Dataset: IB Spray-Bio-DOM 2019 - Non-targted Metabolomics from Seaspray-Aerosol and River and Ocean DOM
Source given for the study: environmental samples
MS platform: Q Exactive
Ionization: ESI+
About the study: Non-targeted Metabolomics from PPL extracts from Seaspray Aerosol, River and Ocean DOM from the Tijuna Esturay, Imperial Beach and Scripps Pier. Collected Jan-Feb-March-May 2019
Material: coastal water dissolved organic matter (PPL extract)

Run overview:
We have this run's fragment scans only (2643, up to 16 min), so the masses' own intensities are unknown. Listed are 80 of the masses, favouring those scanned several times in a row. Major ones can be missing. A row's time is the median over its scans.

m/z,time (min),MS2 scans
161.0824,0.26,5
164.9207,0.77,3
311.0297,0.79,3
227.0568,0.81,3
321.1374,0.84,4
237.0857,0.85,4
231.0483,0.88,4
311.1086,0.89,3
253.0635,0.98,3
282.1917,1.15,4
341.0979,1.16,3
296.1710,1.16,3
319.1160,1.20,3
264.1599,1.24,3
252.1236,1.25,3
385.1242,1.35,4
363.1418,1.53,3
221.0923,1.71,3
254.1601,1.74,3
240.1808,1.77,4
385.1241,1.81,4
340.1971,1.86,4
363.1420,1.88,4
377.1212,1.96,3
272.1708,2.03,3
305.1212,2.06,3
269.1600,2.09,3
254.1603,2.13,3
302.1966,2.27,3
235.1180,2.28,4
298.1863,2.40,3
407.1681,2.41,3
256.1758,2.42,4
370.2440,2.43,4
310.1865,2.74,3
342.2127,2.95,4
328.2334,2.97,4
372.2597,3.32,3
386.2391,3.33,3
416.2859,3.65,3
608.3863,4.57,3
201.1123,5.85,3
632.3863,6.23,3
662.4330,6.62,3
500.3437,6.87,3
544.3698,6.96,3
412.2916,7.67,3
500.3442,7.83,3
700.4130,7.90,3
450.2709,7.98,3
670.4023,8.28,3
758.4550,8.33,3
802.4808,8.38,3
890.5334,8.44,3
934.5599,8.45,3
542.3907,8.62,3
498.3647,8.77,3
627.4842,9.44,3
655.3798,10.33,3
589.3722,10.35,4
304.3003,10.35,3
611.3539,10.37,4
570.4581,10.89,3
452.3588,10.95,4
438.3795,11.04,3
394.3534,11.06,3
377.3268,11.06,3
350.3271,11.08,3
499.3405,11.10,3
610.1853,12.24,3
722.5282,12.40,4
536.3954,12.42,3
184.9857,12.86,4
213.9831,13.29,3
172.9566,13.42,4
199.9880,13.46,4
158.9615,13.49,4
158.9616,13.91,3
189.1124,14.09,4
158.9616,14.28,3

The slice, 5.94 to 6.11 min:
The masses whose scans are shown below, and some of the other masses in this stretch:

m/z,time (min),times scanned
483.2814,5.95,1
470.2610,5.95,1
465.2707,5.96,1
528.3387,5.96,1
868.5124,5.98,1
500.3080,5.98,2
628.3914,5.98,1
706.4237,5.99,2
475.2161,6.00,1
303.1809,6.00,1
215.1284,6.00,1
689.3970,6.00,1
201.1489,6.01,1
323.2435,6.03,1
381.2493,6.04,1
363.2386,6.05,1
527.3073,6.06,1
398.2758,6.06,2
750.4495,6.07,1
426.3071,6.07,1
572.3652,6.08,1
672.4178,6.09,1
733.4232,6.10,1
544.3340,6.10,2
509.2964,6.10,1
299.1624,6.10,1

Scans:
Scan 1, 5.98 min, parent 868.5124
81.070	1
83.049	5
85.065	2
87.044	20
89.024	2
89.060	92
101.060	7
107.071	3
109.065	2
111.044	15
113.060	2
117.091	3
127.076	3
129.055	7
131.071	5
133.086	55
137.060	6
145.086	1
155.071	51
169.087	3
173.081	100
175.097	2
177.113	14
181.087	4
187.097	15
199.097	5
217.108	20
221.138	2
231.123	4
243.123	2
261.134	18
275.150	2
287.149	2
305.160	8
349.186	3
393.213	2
By mass alone: 173.081 C8H13O4+, 155.071 C8H11O3+, 131.071 C6H11O3+, 129.055 C6H9O3+, 111.044 C6H7O2+, 101.060 C5H9O2+, 89.060 C4H9O2+, 87.044 C4H7O2+.

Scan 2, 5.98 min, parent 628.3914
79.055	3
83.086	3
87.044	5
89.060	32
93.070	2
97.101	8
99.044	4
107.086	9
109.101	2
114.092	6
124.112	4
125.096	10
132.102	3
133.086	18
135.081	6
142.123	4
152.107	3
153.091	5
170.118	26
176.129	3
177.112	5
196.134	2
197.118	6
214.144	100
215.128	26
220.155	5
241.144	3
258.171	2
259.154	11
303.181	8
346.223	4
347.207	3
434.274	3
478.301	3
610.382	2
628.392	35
Tentative formulas, best first: C29H58NO13+ 0.73. Under C29H58NO13+: fragments: 303.181 C15H27O6+, 259.154 C13H23O5+, 220.155 C10H22NO4+, 215.128 C11H19O4+, 214.144 C11H20NO3+, 197.118 C11H17O3+, 170.118 C9H16NO2+, 153.091 C9H13O2+, 142.123 C8H16NO+, 135.081 C9H11O+, 125.096 C8H13O+, 114.092 C6H12NO+, 107.086 C8H11+, 99.044 C5H7O2+, 97.101 C7H13+, 89.060 C4H9O2+, 87.044 C4H7O2+.

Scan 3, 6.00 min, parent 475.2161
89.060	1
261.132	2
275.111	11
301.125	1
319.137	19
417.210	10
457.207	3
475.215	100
Tentative formulas, best first: C20H36NaO11+ 0.63; C26H35O6S+ 0.33. If right, neutral C20H36O11, [M+Na]+. Under C20H36NaO11+: assigned ions: 457.207 C20H34NaO10+, 417.210 C18H34NaO9+, 319.137 C12H24NaO8+, 275.111 C10H20NaO7+, 261.132 C10H22NaO6+, 89.060 C4H9O2+. Losses from the precursor: H2O to 457.207.

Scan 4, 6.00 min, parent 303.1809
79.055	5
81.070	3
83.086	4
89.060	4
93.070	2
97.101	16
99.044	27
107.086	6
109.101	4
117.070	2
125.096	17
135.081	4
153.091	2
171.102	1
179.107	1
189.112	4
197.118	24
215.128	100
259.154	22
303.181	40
C15H27O6+; most likely C15H26O6 as [M+H]+. No structure assigned.
Candidates for C15H26O6 [M+H]+, with the chance of each:
- O=C1CCCCCCCC(=O)OCCOCCOCCO1 (in silico): 0.17
- none of these: 0.83
Assigned peaks:
- 79.055 C6H7+
- 83.086 C6H11+
- 89.060 C4H9O2+
- 97.101 C7H13+
- 99.044 C5H7O2+
- 107.086 C8H11+
- 125.096 C8H13O+
- 135.081 C9H11O+
- 197.118 C11H17O3+
- 215.128 C11H19O4+
- 259.154 C13H23O5+
- 303.181 C15H27O6+ (precursor)

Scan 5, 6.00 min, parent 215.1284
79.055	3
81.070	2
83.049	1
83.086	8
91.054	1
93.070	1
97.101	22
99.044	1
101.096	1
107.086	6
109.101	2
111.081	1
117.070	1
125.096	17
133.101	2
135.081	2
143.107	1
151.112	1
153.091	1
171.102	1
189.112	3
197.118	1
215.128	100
Level 3: related to the [M+H]+ ion of Azelaic acid, O=C(O)CCCCCCCC(=O)O, with +C2H2 (+26.0157 Da). (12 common, 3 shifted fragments) That gives C11H18O4 ([M+H]+). Probably C2H2 more (two carbons and a double bond); the site is not known. The scaffold is a hypothesis.
Assigned peaks:
- 79.055 C6H7+
- 81.070 C6H9+
- 83.049 C5H7O+
- 83.086 C6H11+
- 91.054 C7H7+
- 93.070 C7H9+
- 97.101 C7H13+
- 99.044 C5H7O2+
- 101.096 C6H13O+
- 107.086 C8H11+
- 109.101 C8H13+
- 111.081 C7H11O+
- 117.070 C9H9+
- 125.096 C8H13O+
- 135.081 C9H11O+
- 143.107 C8H15O2+
- 151.112 C10H15O+
- 153.091 C9H13O2+
- 171.102 C9H15O3+
- 189.112 C9H17O4+
- 197.118 C11H17O3+
- 215.128 C11H19O4+ (precursor)

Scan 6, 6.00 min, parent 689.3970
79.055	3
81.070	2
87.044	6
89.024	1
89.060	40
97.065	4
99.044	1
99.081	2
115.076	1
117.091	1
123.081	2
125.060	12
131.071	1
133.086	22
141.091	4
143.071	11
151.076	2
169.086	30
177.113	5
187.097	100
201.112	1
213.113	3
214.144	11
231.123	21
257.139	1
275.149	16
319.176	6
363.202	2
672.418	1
Best ion formula, uncertain: C31H61O16+. This ion alone may not settle the call.
Assigned peaks:
- 87.044 C4H7O2+
- 89.060 C4H9O2+
- 97.065 C6H9O+
- 125.060 C7H9O2+
- 141.091 C8H13O2+
- 143.071 C7H11O3+
- 169.086 C9H13O3+
- 187.097 C9H15O4+
- 231.123 C11H19O5+
- 275.149 C13H23O6+
- 319.176 C15H27O7+

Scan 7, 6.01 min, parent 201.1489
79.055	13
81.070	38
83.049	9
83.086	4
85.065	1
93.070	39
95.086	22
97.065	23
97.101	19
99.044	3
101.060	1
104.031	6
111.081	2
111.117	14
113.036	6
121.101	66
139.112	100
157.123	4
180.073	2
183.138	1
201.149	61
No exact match. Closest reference: Sebacic acid, O=C(O)CCCCCCCCC(=O)O ([M+H-H2O]+ 185.1172), shifted by +16.0313 (+CH4). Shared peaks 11, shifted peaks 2. Ion formula C11H21O3+. The formula is firmer than the structure.
Assigned peaks:
- 79.055 C6H7+
- 81.070 C6H9+
- 83.049 C5H7O+
- 83.086 C6H11+
- 85.065 C5H9O+
- 93.070 C7H9+
- 95.086 C7H11+
- 97.065 C6H9O+
- 97.101 C7H13+
- 111.117 C8H15+
- 121.101 C9H13+
- 139.112 C9H15O+
- 157.123 C9H17O2+
- 183.138 C11H19O2+
- 201.149 C11H21O3+ (precursor)

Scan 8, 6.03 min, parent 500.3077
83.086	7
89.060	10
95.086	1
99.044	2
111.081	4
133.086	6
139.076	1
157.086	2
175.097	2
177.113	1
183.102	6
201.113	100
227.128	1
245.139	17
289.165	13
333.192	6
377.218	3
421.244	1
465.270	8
C22H46NO11+; most likely C22H42O11 as [M+NH4]+. No structure assigned.
Assigned peaks:
- 83.086 C6H11+
- 89.060 C4H9O2+
- 183.102 C10H15O3+
- 201.113 C10H17O4+
- 245.139 C12H21O5+
- 465.270 C22H41O10+

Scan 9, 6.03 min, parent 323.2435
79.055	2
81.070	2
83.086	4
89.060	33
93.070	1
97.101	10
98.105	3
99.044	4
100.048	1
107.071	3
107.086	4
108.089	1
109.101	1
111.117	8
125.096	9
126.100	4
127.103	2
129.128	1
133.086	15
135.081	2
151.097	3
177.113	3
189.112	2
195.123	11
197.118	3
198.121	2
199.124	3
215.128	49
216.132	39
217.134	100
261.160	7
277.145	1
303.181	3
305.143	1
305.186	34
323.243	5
By mass alone: 111.117 C8H15+, 97.101 C7H13+, 89.060 C4H9O2+.

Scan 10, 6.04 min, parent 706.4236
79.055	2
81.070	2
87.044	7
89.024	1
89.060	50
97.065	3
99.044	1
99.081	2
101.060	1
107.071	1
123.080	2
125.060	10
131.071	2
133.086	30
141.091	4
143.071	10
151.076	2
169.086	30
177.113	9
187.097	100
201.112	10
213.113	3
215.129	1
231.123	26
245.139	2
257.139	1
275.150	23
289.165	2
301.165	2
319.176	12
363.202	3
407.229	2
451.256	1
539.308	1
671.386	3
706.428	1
C31H64NO16+; most likely C31H60O16 as [M+NH4]+. No structure assigned.
Candidates for C31H60O16 [M+NH4]+, with the chance of each:
- O=C(O)CCCCCC(=O)OCCOCCOCCOCCOCCOCCOCCOCCOCCOCCOCCOCCO (in silico): 0.12
- O=C(CCCCCC(=O)OCCOCCOCCOCCOCCOCCO)OCCOCCOCCOCCOCCOCCO (in silico): 0.04
- none of these: 0.84
Assigned peaks:
- 87.044 C4H7O2+
- 89.060 C4H9O2+
- 125.060 C7H9O2+
- 141.091 C8H13O2+
- 143.071 C7H11O3+
- 169.086 C9H13O3+
- 187.097 C9H15O4+
- 201.112 C10H17O4+
- 231.123 C11H19O5+
- 275.150 C13H23O6+
- 319.176 C15H27O7+
- 706.428 C31H64NO16+ (precursor)

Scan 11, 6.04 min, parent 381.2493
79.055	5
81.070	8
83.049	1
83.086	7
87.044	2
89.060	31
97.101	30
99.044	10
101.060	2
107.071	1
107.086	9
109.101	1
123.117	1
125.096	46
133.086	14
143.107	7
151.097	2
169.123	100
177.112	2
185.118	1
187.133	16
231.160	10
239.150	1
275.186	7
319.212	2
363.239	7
C18H37O8+; most likely C18H36O8 as [M+H]+. No structure assigned. Likely class: Fatty Acyls.
Assigned peaks:
- 79.055 C6H7+
- 81.070 C6H9+
- 83.086 C6H11+
- 89.060 C4H9O2+
- 97.101 C7H13+
- 99.044 C5H7O2+
- 107.086 C8H11+
- 125.096 C8H13O+
- 143.107 C8H15O2+
- 169.123 C10H17O2+
- 187.133 C10H19O3+
- 231.160 C12H23O4+
- 275.186 C14H27O5+
- 363.239 C18H35O7+

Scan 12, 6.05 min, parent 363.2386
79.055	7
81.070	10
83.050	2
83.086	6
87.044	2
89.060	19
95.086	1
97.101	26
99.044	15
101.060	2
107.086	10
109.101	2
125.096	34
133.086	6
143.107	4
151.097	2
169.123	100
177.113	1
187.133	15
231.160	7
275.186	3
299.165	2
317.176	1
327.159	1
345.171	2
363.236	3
Elutes with scan 11, and together they fit one molecule, C18H36O8, as [M+H]+ there and [M+H-H2O]+ here. So this ion is probably C18H35O7+.
Candidates for C18H34O7 [M+H]+, with the chance of each:
- O=C1CCCCCCCOCCOCCOCCOCCOCCO1 (in silico): 0.12
- none of these: 0.88
Assigned peaks:
- 79.055 C6H7+
- 81.070 C6H9+
- 83.086 C6H11+
- 89.060 C4H9O2+
- 97.101 C7H13+
- 99.044 C5H7O2+
- 107.086 C8H11+
- 125.096 C8H13O+
- 143.107 C8H15O2+
- 169.123 C10H17O2+
- 187.133 C10H19O3+
- 231.160 C12H23O4+
- 363.236 C18H35O7+ (precursor)

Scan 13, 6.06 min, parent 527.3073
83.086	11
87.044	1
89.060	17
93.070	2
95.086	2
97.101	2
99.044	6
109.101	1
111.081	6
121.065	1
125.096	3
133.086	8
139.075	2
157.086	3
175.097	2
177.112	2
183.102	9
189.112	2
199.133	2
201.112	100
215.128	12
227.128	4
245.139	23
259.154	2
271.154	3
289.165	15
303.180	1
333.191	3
[M+H]+ of C24H46O12, probably O=C(CCCCCCC(=O)OCCOCCOCCOCCO)OCCOCCOCCOCCO.
Candidates for C24H46O12 [M+H]+, with the chance of each:
- O=C(CCCCCCC(=O)OCCOCCOCCOCCO)OCCOCCOCCOCCO: 0.74
- none of these: 0.26
Assigned peaks:
- 83.086 C6H11+
- 89.060 C4H9O2+ (piece *CCOCCO)
- 99.044 C5H7O2+
- 111.081 C7H11O+
- 183.102 C10H15O3+
- 201.112 C10H17O4+
- 215.128 C11H19O4+
- 245.139 C12H21O5+
- 289.165 C14H25O6+

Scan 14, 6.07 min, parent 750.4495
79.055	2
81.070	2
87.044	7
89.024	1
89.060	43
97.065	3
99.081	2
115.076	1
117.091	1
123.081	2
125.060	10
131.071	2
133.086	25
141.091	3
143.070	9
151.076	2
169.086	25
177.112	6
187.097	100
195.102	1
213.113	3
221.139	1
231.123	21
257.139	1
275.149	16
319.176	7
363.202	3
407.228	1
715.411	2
C33H68NO17+; most likely C33H64O17 as [M+NH4]+. No structure assigned.
Candidates for C33H64O17 [M+NH4]+, with the chance of each:
- O=C(O)CCCCCC(=O)OCCOCCOCCOCCOCCOCCOCCOCCOCCOCCOCCOCCOCCO (in silico): 0.11
- CC(OCCOCCOCCOCCOCCOCCOCCOCCOCCOCCOCCOCCOCCOCCO)=C(C)C(=O)O: 0.04
- none of these: 0.85
Assigned peaks:
- 87.044 C4H7O2+
- 89.060 C4H9O2+
- 125.060 C7H9O2+
- 143.070 C7H11O3+
- 169.086 C9H13O3+
- 187.097 C9H15O4+
- 231.123 C11H19O5+
- 275.149 C13H23O6+
- 319.176 C15H27O7+

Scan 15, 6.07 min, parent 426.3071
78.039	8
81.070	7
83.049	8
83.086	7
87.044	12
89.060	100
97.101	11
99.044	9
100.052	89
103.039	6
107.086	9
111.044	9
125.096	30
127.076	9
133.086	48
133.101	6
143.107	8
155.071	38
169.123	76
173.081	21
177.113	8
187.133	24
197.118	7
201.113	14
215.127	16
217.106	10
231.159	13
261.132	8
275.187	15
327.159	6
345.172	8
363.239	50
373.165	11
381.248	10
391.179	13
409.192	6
C20H44NO8+; most likely C20H40O8 as [M+NH4]+. No structure assigned.
Assigned peaks:
- 81.070 C6H9+
- 83.049 C5H7O+
- 83.086 C6H11+
- 87.044 C4H7O2+
- 89.060 C4H9O2+
- 97.101 C7H13+
- 99.044 C5H7O2+
- 103.039 C4H7O3+
- 107.086 C8H11+
- 111.044 C6H7O2+
- 125.096 C8H13O+
- 127.076 C7H11O2+
- 143.107 C8H15O2+
- 155.071 C8H11O3+
- 169.123 C10H17O2+
- 173.081 C8H13O4+
- 187.133 C10H19O3+
- 197.118 C11H17O3+
- 201.113 C10H17O4+
- 215.127 C11H19O4+
- 231.159 C12H23O4+
- 363.239 C18H35O7+
- 381.248 C18H37O8+

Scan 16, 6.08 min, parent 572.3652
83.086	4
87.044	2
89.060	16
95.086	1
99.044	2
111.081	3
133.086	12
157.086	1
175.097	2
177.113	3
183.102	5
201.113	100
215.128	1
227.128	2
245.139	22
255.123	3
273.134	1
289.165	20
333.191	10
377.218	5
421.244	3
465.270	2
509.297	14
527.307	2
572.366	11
C26H54NO12+; most likely C26H50O12 as [M+NH4]+. No structure assigned.
Assigned peaks:
- 83.086 C6H11+
- 89.060 C4H9O2+
- 183.102 C10H15O3+
- 201.113 C10H17O4+
- 245.139 C12H21O5+
- 289.165 C14H25O6+
- 509.297 C24H45O11+
- 572.366 C26H54NO12+ (precursor)

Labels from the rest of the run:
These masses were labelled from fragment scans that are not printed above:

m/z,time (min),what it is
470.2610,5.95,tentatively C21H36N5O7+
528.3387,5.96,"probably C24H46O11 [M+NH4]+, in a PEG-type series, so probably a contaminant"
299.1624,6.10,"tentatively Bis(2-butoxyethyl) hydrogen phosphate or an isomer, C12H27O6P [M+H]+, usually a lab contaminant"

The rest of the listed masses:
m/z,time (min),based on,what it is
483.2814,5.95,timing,"probably [M+H]+ of the molecule that gives 500.3080 (C22H42O11), in a PEG-type series, so probably a contaminant"
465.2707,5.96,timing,"probably [M+H-H2O]+ of the molecule that gives 500.3080 (C22H42O11), in a PEG-type series, so probably a contaminant"
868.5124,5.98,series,"likely a PEG-type polymer or detergent, in a series 44.026 Da apart in neutral mass"
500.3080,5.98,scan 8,"probably C22H42O11 [M+NH4]+, in a PEG-type series, so probably a contaminant"
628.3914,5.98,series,"likely a PEG-type polymer or detergent, in a series 44.026 Da apart in neutral mass"
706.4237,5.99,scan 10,"probably C31H60O16 [M+NH4]+, in a PEG-type series, so probably a contaminant"
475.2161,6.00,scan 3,unknown
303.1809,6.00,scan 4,"probably C15H26O6 [M+H]+, in a PEG-type series, so probably a contaminant"
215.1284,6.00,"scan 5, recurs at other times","probably C11H18O4 [M+H]+ (perhaps background, or a peak's tail)"
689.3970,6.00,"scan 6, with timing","probably [M+H]+ of the molecule that gives 706.4237 (C31H60O16), in a PEG-type series, so probably a contaminant"
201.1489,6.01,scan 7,"C11H21O3+, in a PEG-type series, so probably a contaminant"
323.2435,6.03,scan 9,unknown
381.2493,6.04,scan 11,"probably C18H36O8 [M+H]+, in a PEG-type series, so probably a contaminant"
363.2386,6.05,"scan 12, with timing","probably [M+H-H2O]+ of the molecule that gives 381.2493 (C18H36O8), in a PEG-type series, so probably a contaminant"
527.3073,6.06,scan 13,"likely O=C(CCCCCCC(=O)OCCOCCOCCOCCO)OCCOCCOCCOCCO, C24H46O12 [M+H]+, usually a lab contaminant"
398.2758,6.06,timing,"probably [M+NH4]+ of the molecule that gives 381.2493 (C18H36O8), in a PEG-type series, so probably a contaminant"
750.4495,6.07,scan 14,"probably C33H64O17 [M+NH4]+, in a PEG-type series, so probably a contaminant"
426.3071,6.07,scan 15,probably C20H40O8 [M+NH4]+
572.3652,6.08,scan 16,"probably C26H50O12 [M+NH4]+, in a PEG-type series, so probably a contaminant"
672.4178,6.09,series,"likely a PEG-type polymer or detergent, in a series 44.026 Da apart in neutral mass"
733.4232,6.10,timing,"probably [M+H]+ of the molecule that gives 750.4495 (C33H64O17), in a PEG-type series, so probably a contaminant"
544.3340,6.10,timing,"probably [M+NH4]+ of the molecule that gives 527.3073 (likely O=C(CCCCCCC(=O)OCCOCCOCCOCCO)OCCOCCOCCOCCO), usually a lab contaminant"
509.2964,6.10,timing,"probably [M+H-H2O]+ of the molecule that gives 527.3073 (likely O=C(CCCCCCC(=O)OCCOCCOCCOCCO)OCCOCCOCCOCCO), usually a lab contaminant"

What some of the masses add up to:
- At 5.98 min, 3 masses probably come from one molecule, C22H42O11, in a PEG-type series, so probably a contaminant: 500.3080 [M+NH4]+, 483.2814 [M+H]+ and 465.2707 [M+H-H2O]+.
- At 5.99 min, 2 masses probably come from one molecule, C31H60O16, in a PEG-type series, so probably a contaminant: 706.4237 [M+NH4]+ and 689.3970 [M+H]+.
- At 6.04 min, 3 masses probably come from one molecule, C18H36O8, in a PEG-type series, so probably a contaminant: 381.2493 [M+H]+, 398.2758 [M+NH4]+ and 363.2386 [M+H-H2O]+.
- At 6.06 min, 3 masses probably come from one molecule, likely O=C(CCCCCCC(=O)OCCOCCOCCOCCO)OCCOCCOCCOCCO (C24H46O12), usually a lab contaminant: 527.3073 [M+H]+, 544.3340 [M+NH4]+ and 509.2964 [M+H-H2O]+.
- At 6.07 min, 2 masses probably come from one molecule, C33H64O17, in a PEG-type series, so probably a contaminant: 750.4495 [M+NH4]+ and 733.4232 [M+H]+.